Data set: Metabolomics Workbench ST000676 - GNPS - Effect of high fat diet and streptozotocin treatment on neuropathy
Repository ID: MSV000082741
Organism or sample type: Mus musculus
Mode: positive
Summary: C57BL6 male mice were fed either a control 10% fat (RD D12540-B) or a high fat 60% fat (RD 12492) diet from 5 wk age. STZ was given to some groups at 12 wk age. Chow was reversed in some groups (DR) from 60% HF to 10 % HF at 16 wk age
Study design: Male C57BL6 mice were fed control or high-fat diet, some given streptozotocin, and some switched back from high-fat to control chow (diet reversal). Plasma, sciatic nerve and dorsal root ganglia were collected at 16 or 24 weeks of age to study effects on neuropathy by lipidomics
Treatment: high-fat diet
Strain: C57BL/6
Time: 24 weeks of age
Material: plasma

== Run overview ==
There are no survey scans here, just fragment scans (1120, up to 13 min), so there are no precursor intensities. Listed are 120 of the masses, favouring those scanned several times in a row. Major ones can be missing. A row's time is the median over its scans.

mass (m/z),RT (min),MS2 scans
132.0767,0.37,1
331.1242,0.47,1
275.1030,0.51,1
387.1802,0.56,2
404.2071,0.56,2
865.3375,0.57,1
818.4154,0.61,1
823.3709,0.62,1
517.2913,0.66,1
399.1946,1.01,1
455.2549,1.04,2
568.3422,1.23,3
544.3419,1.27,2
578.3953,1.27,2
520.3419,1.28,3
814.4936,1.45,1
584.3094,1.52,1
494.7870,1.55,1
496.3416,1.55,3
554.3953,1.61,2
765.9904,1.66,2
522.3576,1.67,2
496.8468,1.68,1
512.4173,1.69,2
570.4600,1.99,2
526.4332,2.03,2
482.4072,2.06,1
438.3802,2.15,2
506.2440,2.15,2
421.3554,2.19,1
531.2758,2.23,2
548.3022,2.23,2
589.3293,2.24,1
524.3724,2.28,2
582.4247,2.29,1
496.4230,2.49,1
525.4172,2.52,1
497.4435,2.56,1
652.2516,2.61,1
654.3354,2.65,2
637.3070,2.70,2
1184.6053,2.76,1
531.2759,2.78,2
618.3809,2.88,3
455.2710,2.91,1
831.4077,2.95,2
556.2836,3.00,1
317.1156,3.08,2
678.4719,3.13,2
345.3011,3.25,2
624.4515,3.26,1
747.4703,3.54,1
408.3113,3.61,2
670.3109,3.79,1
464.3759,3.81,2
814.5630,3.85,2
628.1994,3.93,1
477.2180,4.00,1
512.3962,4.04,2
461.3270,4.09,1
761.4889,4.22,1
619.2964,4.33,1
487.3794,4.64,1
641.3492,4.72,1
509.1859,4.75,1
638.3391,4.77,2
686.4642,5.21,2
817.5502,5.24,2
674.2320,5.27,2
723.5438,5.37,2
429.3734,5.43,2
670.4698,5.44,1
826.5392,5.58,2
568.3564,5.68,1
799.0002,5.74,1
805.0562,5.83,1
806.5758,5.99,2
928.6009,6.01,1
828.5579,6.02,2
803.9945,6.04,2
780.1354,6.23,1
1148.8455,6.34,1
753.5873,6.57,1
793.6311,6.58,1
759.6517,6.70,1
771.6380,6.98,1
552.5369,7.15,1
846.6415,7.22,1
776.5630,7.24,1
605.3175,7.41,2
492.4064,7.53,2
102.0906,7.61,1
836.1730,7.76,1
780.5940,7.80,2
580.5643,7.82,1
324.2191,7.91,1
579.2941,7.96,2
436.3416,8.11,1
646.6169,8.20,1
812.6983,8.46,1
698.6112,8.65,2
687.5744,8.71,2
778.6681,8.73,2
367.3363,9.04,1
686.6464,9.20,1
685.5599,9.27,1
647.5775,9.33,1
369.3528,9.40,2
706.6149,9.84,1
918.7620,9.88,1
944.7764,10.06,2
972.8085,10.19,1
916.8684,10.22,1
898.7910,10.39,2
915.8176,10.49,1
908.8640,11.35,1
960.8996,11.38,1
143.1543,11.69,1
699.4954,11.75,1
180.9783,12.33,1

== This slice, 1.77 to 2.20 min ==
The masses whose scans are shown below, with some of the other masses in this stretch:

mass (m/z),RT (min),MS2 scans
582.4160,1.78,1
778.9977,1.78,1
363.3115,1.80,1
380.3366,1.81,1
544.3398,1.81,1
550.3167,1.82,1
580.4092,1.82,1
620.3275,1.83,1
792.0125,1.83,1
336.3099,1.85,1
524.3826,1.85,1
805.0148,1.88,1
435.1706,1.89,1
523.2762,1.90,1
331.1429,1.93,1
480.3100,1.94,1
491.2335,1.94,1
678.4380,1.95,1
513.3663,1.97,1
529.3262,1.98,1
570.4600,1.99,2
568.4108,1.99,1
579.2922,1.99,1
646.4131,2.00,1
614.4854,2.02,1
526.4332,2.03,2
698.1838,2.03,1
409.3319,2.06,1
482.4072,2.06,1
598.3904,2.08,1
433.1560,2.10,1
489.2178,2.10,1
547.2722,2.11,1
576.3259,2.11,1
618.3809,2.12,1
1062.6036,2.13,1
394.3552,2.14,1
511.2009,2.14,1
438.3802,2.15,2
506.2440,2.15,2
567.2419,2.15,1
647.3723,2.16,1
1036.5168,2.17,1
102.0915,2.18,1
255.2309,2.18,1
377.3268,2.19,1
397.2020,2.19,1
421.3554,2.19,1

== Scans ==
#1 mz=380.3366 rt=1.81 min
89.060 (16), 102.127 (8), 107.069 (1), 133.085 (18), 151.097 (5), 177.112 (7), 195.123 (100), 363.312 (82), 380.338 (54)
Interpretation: Likely 3,6,9,12-Tetraoxatetracosan-1-ol, CCCCCCCCCCCCOCCOCCOCCOCCO or a close isomer (C20H42O5, [M+NH4]+). (p = 0.79). Class: Organooxygen compounds.
Peak formulas, by exact mass: 151.097: C6H15O4+; 195.123: C8H19O5+; 363.312: C20H43O5+ loss of NH3; 380.338: C20H46NO5+ precursor

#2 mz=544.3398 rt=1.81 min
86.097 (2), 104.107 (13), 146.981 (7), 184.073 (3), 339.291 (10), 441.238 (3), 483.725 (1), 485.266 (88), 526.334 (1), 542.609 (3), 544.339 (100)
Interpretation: Ion formula C26H52NNaO7P+; adduct and structure open. (p = 1.00). Class: Glycerophospholipids.
Peak formulas, by exact mass: 104.107: C5H14NO+; 146.981: C2H5NaO4P+; 339.291: C21H39O3+; 485.266: C23H43NaO7P+ loss of C3H9N; 544.339: C26H52NNaO7P+ precursor

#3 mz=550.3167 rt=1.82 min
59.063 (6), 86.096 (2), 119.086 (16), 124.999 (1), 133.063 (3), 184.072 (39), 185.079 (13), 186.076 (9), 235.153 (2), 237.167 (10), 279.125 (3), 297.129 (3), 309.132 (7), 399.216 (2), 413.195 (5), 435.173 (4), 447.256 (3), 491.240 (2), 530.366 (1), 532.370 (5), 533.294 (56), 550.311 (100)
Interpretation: By mass alone: 119.086 C9H11+. Candidate ion formulas, none certain: C28H49NNaO6S+ 0.16. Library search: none.

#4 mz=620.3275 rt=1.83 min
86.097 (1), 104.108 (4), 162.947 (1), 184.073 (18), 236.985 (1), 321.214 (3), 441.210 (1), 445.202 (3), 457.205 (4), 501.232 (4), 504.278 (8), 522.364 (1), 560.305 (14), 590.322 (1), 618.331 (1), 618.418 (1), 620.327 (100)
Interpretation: Mass differences fit C2H4O2 to 560.305. By mass alone: 104.108 C5H14NO+. No confident formula. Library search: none.

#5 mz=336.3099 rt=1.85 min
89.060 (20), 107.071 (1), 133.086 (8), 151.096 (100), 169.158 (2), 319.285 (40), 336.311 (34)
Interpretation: Likely Triethylene Glycol Monododecyl Ether, CCCCCCCCCCCCOCCOCCOCCO or a close isomer (C18H38O4, [M+NH4]+). (p = 0.80). Class: Organooxygen compounds.
Peak formulas, by exact mass: 151.096: C6H15O4+; 319.285: C18H39O4+ loss of NH3; 336.311: C18H42NO4+ precursor

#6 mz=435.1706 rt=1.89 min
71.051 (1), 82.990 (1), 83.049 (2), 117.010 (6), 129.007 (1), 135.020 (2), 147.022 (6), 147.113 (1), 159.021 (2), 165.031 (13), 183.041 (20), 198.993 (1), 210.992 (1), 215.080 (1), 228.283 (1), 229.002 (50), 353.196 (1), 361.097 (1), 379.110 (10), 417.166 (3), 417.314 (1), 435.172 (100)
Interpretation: Ion C19H33O7P2+, likely [M+H]+ of C19H32O7P2; structure open. (p = 0.94). Class: Benzene and substituted derivatives.
Peak formulas, by exact mass: 159.021: C6H8O3P+; 165.031: C5H10O4P+; 229.002: C5H11O6P2+; 379.110: C15H25O7P2+ loss of C4H8; 435.172: C19H33O7P2+ precursor
Chance of each structure for C19H32O7P2 [M+H]+: CC(C)(C)c1ccc(OP2OCC(CO)(COP(O)O)CO2)c(C(C)(C)C)c1 (in silico), p=0.20; something else, p=0.80

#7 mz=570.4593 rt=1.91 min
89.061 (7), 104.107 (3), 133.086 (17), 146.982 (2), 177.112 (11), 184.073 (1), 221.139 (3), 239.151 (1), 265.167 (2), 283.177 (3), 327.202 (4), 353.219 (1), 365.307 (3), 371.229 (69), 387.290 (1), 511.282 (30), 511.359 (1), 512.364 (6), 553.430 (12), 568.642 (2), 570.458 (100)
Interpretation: Ion C29H64NO9+, likely [M+NH4]+ of C29H60O9; structure open. (p = 0.95).
Peak formulas, by exact mass: 89.061: C4H9O2+; 133.086: C6H13O3+; 177.112: C8H17O4+; 221.139: C10H21O5+; 327.202: C14H31O8+; 371.229: C16H35O9+; 553.430: C29H61O9+ loss of NH3; 570.458: C29H64NO9+ precursor
Chance of each structure for C29H60O9 [M+NH4]+: CCCCCCCCCCCC(C)OCCOCCOCCOCCOCCOCCOCCOCCO, p=0.23; CCCCCCCCCCCCCOCCOCCOCCOCCOCCOCCOCCOCCO, p=0.06; CCCCCCC(CCCCCC)OCCOCCOCCOCCOCCOCCOCCOCCO (in silico), p=0.03; something else, p=0.68

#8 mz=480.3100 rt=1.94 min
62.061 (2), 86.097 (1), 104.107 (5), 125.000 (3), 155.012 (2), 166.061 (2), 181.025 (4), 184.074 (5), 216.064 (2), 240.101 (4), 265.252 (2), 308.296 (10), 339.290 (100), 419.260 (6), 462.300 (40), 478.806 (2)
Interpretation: Level 3: LPE 18:1 | C23H46NO7P | [M+H]+.
Peak formulas, by exact mass: 308.296: C20H38NO+; 339.290: C21H39O3+; 462.300: C23H45NO6P+ loss of H2O

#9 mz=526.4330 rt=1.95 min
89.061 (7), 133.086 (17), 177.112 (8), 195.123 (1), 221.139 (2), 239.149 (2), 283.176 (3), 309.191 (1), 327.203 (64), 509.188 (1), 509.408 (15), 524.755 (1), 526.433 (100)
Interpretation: Ion C27H60NO8+, likely [M+NH4]+ of C27H56O8; structure open. (p = 0.92). Class: Organooxygen compounds.
Peak formulas, by exact mass: 283.176: C12H27O7+; 327.203: C14H31O8+; 509.408: C27H57O8+ loss of NH3; 526.433: C27H60NO8+ precursor

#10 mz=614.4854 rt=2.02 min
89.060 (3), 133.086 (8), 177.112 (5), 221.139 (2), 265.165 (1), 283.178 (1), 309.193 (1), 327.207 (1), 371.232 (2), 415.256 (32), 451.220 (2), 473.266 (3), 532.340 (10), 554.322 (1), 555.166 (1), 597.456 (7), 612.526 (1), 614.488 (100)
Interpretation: Ion C31H68NO10+, likely [M+NH4]+ of C31H64O10; structure open. (p = 0.85).
Peak formulas, by exact mass: 89.060: C4H9O2+; 133.086: C6H13O3+; 177.112: C8H17O4+; 221.139: C10H21O5+; 415.256: C18H39O10+; 597.456: C31H65O10+ loss of NH3; 614.488: C31H68NO10+ precursor
Chance of each structure for C31H64O10 [M+NH4]+: CCCCCCCCCCCCCOCCOCCOCCOCCOCCOCCOCCOCCOCCO, p=0.17; CC(C)CCCCCCCCCCOCCOCCOCCOCCOCCOCCOCCOCCOCCO, p=0.07; CCCCCCCCCCCC(C)OCCOCCOCCOCCOCCOCCOCCOCCOCCO (in silico), p=0.06; something else, p=0.70

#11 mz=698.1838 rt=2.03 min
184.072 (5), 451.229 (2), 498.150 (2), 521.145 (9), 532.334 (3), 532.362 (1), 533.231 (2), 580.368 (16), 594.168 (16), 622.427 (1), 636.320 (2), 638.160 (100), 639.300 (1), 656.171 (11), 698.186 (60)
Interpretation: Mass differences fit C2H2O to 656.171, C2H4O2 to 638.160. No confident formula. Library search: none.

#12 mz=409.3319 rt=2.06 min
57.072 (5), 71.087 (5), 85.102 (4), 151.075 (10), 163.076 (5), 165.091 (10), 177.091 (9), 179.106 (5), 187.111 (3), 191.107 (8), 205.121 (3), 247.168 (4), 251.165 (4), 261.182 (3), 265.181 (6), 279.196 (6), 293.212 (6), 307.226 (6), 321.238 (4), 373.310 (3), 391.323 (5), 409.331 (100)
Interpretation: Tentative composition C25H45O4+. A better scan would help confirm this. (p = 0.77).
Peak formulas, by exact mass: 71.087: C5H11+; 85.102: C6H13+; 151.075: C9H11O2+; 163.076: C10H11O2+; 165.091: C10H13O2+; 177.091: C11H13O2+; 179.106: C11H15O2+; 187.111: C13H15O+; 191.107: C12H15O2+; 205.121: C13H17O2+; 251.165: C15H23O3+; 265.181: C16H25O3+; 279.196: C17H27O3+; 293.212: C18H29O3+; 307.226: C19H31O3+; 373.310: C25H41O2+ loss of 2 H2O; 391.323: C25H43O3+ loss of H2O; 409.331: C25H45O4+ precursor

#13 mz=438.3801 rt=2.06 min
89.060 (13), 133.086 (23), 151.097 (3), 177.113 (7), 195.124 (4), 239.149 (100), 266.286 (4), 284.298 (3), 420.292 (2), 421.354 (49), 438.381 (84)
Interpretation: Ion C23H52NO6+, likely [M+NH4]+ of C23H48O6; structure open. (p = 0.98). Class: Organooxygen compounds.
Peak formulas, by exact mass: 239.149: C10H23O6+; 421.354: C23H49O6+ loss of NH3; 438.381: C23H52NO6+ precursor
Chance of each structure for C23H48O6 [M+NH4]+: 2-[2-[2-[2-(2-tridecoxyethoxy)ethoxy]ethoxy]ethoxy]ethanol, CCCCCCCCCCCCCOCCOCCOCCOCCOCCO, p=0.20; CCCCCCCCCCCC(C)OCCOCCOCCOCCOCCO (in silico), p=0.08; CC(C)CC(C)CCCC(C)CCOCCOCCOCCOCCOCCO, p=0.03; something else, p=0.69

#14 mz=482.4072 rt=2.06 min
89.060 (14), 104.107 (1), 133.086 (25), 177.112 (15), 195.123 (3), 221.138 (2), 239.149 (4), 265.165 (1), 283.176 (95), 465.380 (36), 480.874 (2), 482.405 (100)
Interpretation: Ion C25H56NO7+, likely [M+NH4]+ of C25H52O7; structure open. (p = 0.94). Class: Organooxygen compounds.
Peak formulas, by exact mass: 239.149: C10H23O6+; 283.176: C12H27O7+; 465.380: C25H53O7+ loss of NH3; 482.405: C25H56NO7+ precursor
Chance of each structure for C25H52O7 [M+NH4]+: CCCCCCCCCCCCCOCCOCCOCCOCCOCCOCCO, p=0.22; CCCCCCCCCCCC(C)OCCOCCOCCOCCOCCOCCO (in silico), p=0.10; something else, p=0.68

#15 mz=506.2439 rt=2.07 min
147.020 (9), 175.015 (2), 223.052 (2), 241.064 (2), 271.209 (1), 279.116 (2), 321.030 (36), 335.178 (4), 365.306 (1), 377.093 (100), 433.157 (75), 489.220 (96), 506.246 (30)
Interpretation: Ion C23H42NO7P2+, likely [M+NH4]+ of C23H38O7P2; structure open. (p = 0.81).
Peak formulas, by exact mass: 147.020: C5H8O3P+; 321.030: C11H15O7P2+; 335.178: C19H28O3P+; 377.093: C15H23O7P2+; 433.157: C19H31O7P2+ loss of C4H11N; 489.220: C23H39O7P2+ loss of NH3; 506.246: C23H42NO7P2+ precursor
Chance of each structure for C23H38O7P2 [M+NH4]+: CC(C)(C)c1cc(C(C)(C)C)c(OP2OCC3(CO2)COP(=O)(O)OC3)c(C(C)(C)C)c1 (in silico), p=0.18; something else, p=0.82

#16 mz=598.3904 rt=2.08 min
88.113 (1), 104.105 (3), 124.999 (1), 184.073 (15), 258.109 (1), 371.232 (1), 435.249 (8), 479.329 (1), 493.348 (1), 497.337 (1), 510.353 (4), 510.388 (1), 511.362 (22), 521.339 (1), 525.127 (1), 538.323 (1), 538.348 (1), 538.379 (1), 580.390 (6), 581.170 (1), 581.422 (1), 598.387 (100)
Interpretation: Tentative composition C32H57NO7P+.

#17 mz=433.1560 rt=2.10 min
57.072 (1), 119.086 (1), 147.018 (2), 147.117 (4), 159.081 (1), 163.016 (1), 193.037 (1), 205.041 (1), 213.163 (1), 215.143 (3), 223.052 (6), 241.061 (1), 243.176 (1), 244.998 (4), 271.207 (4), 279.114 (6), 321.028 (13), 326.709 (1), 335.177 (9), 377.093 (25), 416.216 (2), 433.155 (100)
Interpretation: Mass differences fit C4H8 to 377.093, H3PO4 to 335.177. By mass alone: 147.117 C11H15+. No confident formula. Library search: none.

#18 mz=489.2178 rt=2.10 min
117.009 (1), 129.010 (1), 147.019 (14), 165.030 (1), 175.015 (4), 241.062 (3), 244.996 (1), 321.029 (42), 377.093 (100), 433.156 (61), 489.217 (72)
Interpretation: Elutes with scan 15, and the two masses fit one molecule, C23H38O7P2, as [M+NH4]+ there and [M+H]+ here. The ion is then C23H39O7P2+.
Peak formulas, by exact mass: 147.019: C5H8O3P+; 321.029: C11H15O7P2+; 377.093: C15H23O7P2+; 433.156: C19H31O7P2+ loss of C4H8; 489.217: C23H39O7P2+ precursor

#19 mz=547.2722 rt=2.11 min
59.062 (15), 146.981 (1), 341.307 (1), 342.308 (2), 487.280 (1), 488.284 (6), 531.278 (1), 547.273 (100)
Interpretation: Tentative composition C25H45N2O7P2+. This ion alone may not settle the call.

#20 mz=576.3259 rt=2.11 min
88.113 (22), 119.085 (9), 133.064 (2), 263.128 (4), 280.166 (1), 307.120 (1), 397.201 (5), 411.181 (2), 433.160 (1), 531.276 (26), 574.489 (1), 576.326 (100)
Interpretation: Tentative composition C28H51NO9P+. This ion alone may not settle the call. (p = 0.51).
Peak formulas, by exact mass: 88.113: C5H14N+; 119.085: C9H11+; 133.064: C9H9O+; 263.128: C15H19O4+; 307.120: C16H19O6+; 397.201: C17H34O8P+; 411.181: C17H32O9P+; 531.276: C26H44O9P+ loss of C2H7N; 576.326: C28H51NO9P+ precursor

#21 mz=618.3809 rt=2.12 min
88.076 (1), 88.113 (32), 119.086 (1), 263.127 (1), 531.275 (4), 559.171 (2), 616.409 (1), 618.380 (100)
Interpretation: By mass alone: 88.113 C5H14N+. Candidate ion formulas, none certain: C38H52NO6+ 0.11. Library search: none.

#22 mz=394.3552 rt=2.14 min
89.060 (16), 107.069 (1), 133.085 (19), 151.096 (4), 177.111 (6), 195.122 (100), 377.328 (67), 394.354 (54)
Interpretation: Ion C21H48NO5+, likely [M+NH4]+ of C21H44O5; structure open. (p = 0.95). Class: Organooxygen compounds.
Peak formulas, by exact mass: 151.096: C6H15O4+; 195.122: C8H19O5+; 377.328: C21H45O5+ loss of NH3; 394.354: C21H48NO5+ precursor
Chance of each structure for C21H44O5 [M+NH4]+: 2-[2-[2-(2-tridecoxyethoxy)ethoxy]ethoxy]ethanol, CCCCCCCCCCCCCOCCOCCOCCOCCO, p=0.26; 2-[2-[2-[2-(11-methyldodecoxy)ethoxy]ethoxy]ethoxy]ethanol, CC(C)CCCCCCCCCCOCCOCCOCCOCCO, p=0.03; something else, p=0.71

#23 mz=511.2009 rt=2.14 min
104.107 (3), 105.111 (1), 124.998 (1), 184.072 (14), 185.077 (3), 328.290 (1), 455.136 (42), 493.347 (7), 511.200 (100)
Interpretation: Appears at about the same time as scan 15, and the two masses fit one molecule, C23H38O7P2, as [M+NH4]+ there and [M+Na]+ here. Going by this scan only: Mass differences fit C4H8 to 455.136. By mass alone: 104.107 C5H14NO+. No confident formula. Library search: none.

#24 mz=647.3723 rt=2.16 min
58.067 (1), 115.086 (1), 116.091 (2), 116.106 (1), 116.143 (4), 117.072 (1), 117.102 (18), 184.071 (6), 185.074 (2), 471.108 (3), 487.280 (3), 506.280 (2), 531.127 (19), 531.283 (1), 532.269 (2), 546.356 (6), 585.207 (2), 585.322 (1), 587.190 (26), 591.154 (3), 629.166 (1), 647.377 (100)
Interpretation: By mass alone: 117.102 C5H13N2O+, 116.143 C7H18N+. No confident formula. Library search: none.

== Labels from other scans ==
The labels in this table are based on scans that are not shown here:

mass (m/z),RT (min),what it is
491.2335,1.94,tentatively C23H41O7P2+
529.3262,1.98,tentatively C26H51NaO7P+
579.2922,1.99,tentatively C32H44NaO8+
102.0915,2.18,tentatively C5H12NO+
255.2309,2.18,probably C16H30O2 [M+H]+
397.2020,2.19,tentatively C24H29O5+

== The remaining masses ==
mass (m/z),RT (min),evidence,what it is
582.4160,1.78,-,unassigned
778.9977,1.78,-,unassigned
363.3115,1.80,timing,"probably [M+H]+ of the molecule that gives 380.3366 (likely 3,6,9,12-Tetraoxatetracosan-1-ol or an isomer), usually a lab contaminant"
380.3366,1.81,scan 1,"likely 3,6,9,12-Tetraoxatetracosan-1-ol or an isomer, C20H42O5 [M+NH4]+, usually a lab contaminant"
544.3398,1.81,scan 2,C26H52NNaO7P+
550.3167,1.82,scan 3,unassigned
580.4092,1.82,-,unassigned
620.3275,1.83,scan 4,unassigned
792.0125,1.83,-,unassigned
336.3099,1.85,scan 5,"likely Triethylene Glycol Monododecyl Ether or an isomer, C18H38O4 [M+NH4]+, usually a lab contaminant"
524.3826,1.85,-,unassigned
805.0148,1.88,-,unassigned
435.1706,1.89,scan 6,probably C19H32O7P2 [M+H]+
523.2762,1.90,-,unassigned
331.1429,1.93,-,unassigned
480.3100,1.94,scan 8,"LPE 18:1, C23H46NO7P [M+H]+"
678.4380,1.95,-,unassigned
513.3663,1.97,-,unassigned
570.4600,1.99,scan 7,"probably C29H60O9 [M+NH4]+, in a PEG-type series, so probably a contaminant"
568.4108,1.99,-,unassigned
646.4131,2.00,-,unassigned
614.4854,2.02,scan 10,"probably C31H64O10 [M+NH4]+, in a PEG-type series, so probably a contaminant"
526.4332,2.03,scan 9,"probably C27H56O8 [M+NH4]+, in a PEG-type series, so probably a contaminant"
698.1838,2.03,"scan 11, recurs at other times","unassigned (perhaps background, or a peak's tail)"
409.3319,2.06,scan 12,tentatively C25H45O4+
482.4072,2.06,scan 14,"probably C25H52O7 [M+NH4]+, in a PEG-type series, so probably a contaminant"
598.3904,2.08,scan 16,tentatively C32H57NO7P+
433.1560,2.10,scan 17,unassigned
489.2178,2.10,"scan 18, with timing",probably [M+H]+ of the molecule that gives 506.2440 (C23H38O7P2)
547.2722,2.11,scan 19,tentatively C25H45N2O7P2+
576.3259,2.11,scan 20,tentatively C28H51NO9P+
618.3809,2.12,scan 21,unassigned
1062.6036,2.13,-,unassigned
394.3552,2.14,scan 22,"probably C21H44O5 [M+NH4]+, in a PEG-type series, so probably a contaminant"
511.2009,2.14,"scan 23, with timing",probably [M+Na]+ of the molecule that gives 506.2440 (C23H38O7P2)
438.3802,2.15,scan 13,"probably C23H48O6 [M+NH4]+, in a PEG-type series, so probably a contaminant"
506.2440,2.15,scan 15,probably C23H38O7P2 [M+NH4]+
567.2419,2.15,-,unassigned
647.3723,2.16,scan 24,unassigned
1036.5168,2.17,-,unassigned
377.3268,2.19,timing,"probably [M+H]+ of the molecule that gives 394.3552 (C21H44O5), in a PEG-type series, so probably a contaminant"
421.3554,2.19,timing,"probably [M+H]+ of the molecule that gives 438.3802 (C23H48O6), in a PEG-type series, so probably a contaminant"

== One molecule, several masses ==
- At 1.81 min, 2 masses probably come from one molecule, likely 3,6,9,12-Tetraoxatetracosan-1-ol or an isomer (C20H42O5), usually a lab contaminant: 380.3366 [M+NH4]+ and 363.3115 [M+H]+.
- At 2.14 min, 2 masses probably come from one molecule, C21H44O5, in a PEG-type series, so probably a contaminant: 394.3552 [M+NH4]+ and 377.3268 [M+H]+.
- At 2.15 min, 2 masses probably come from one molecule, C23H48O6, in a PEG-type series, so probably a contaminant: 438.3802 [M+NH4]+ and 421.3554 [M+H]+.
- At 2.15 min, 3 masses probably come from one molecule, C23H38O7P2: 506.2440 [M+NH4]+, 489.2178 [M+H]+ and 511.2009 [M+Na]+.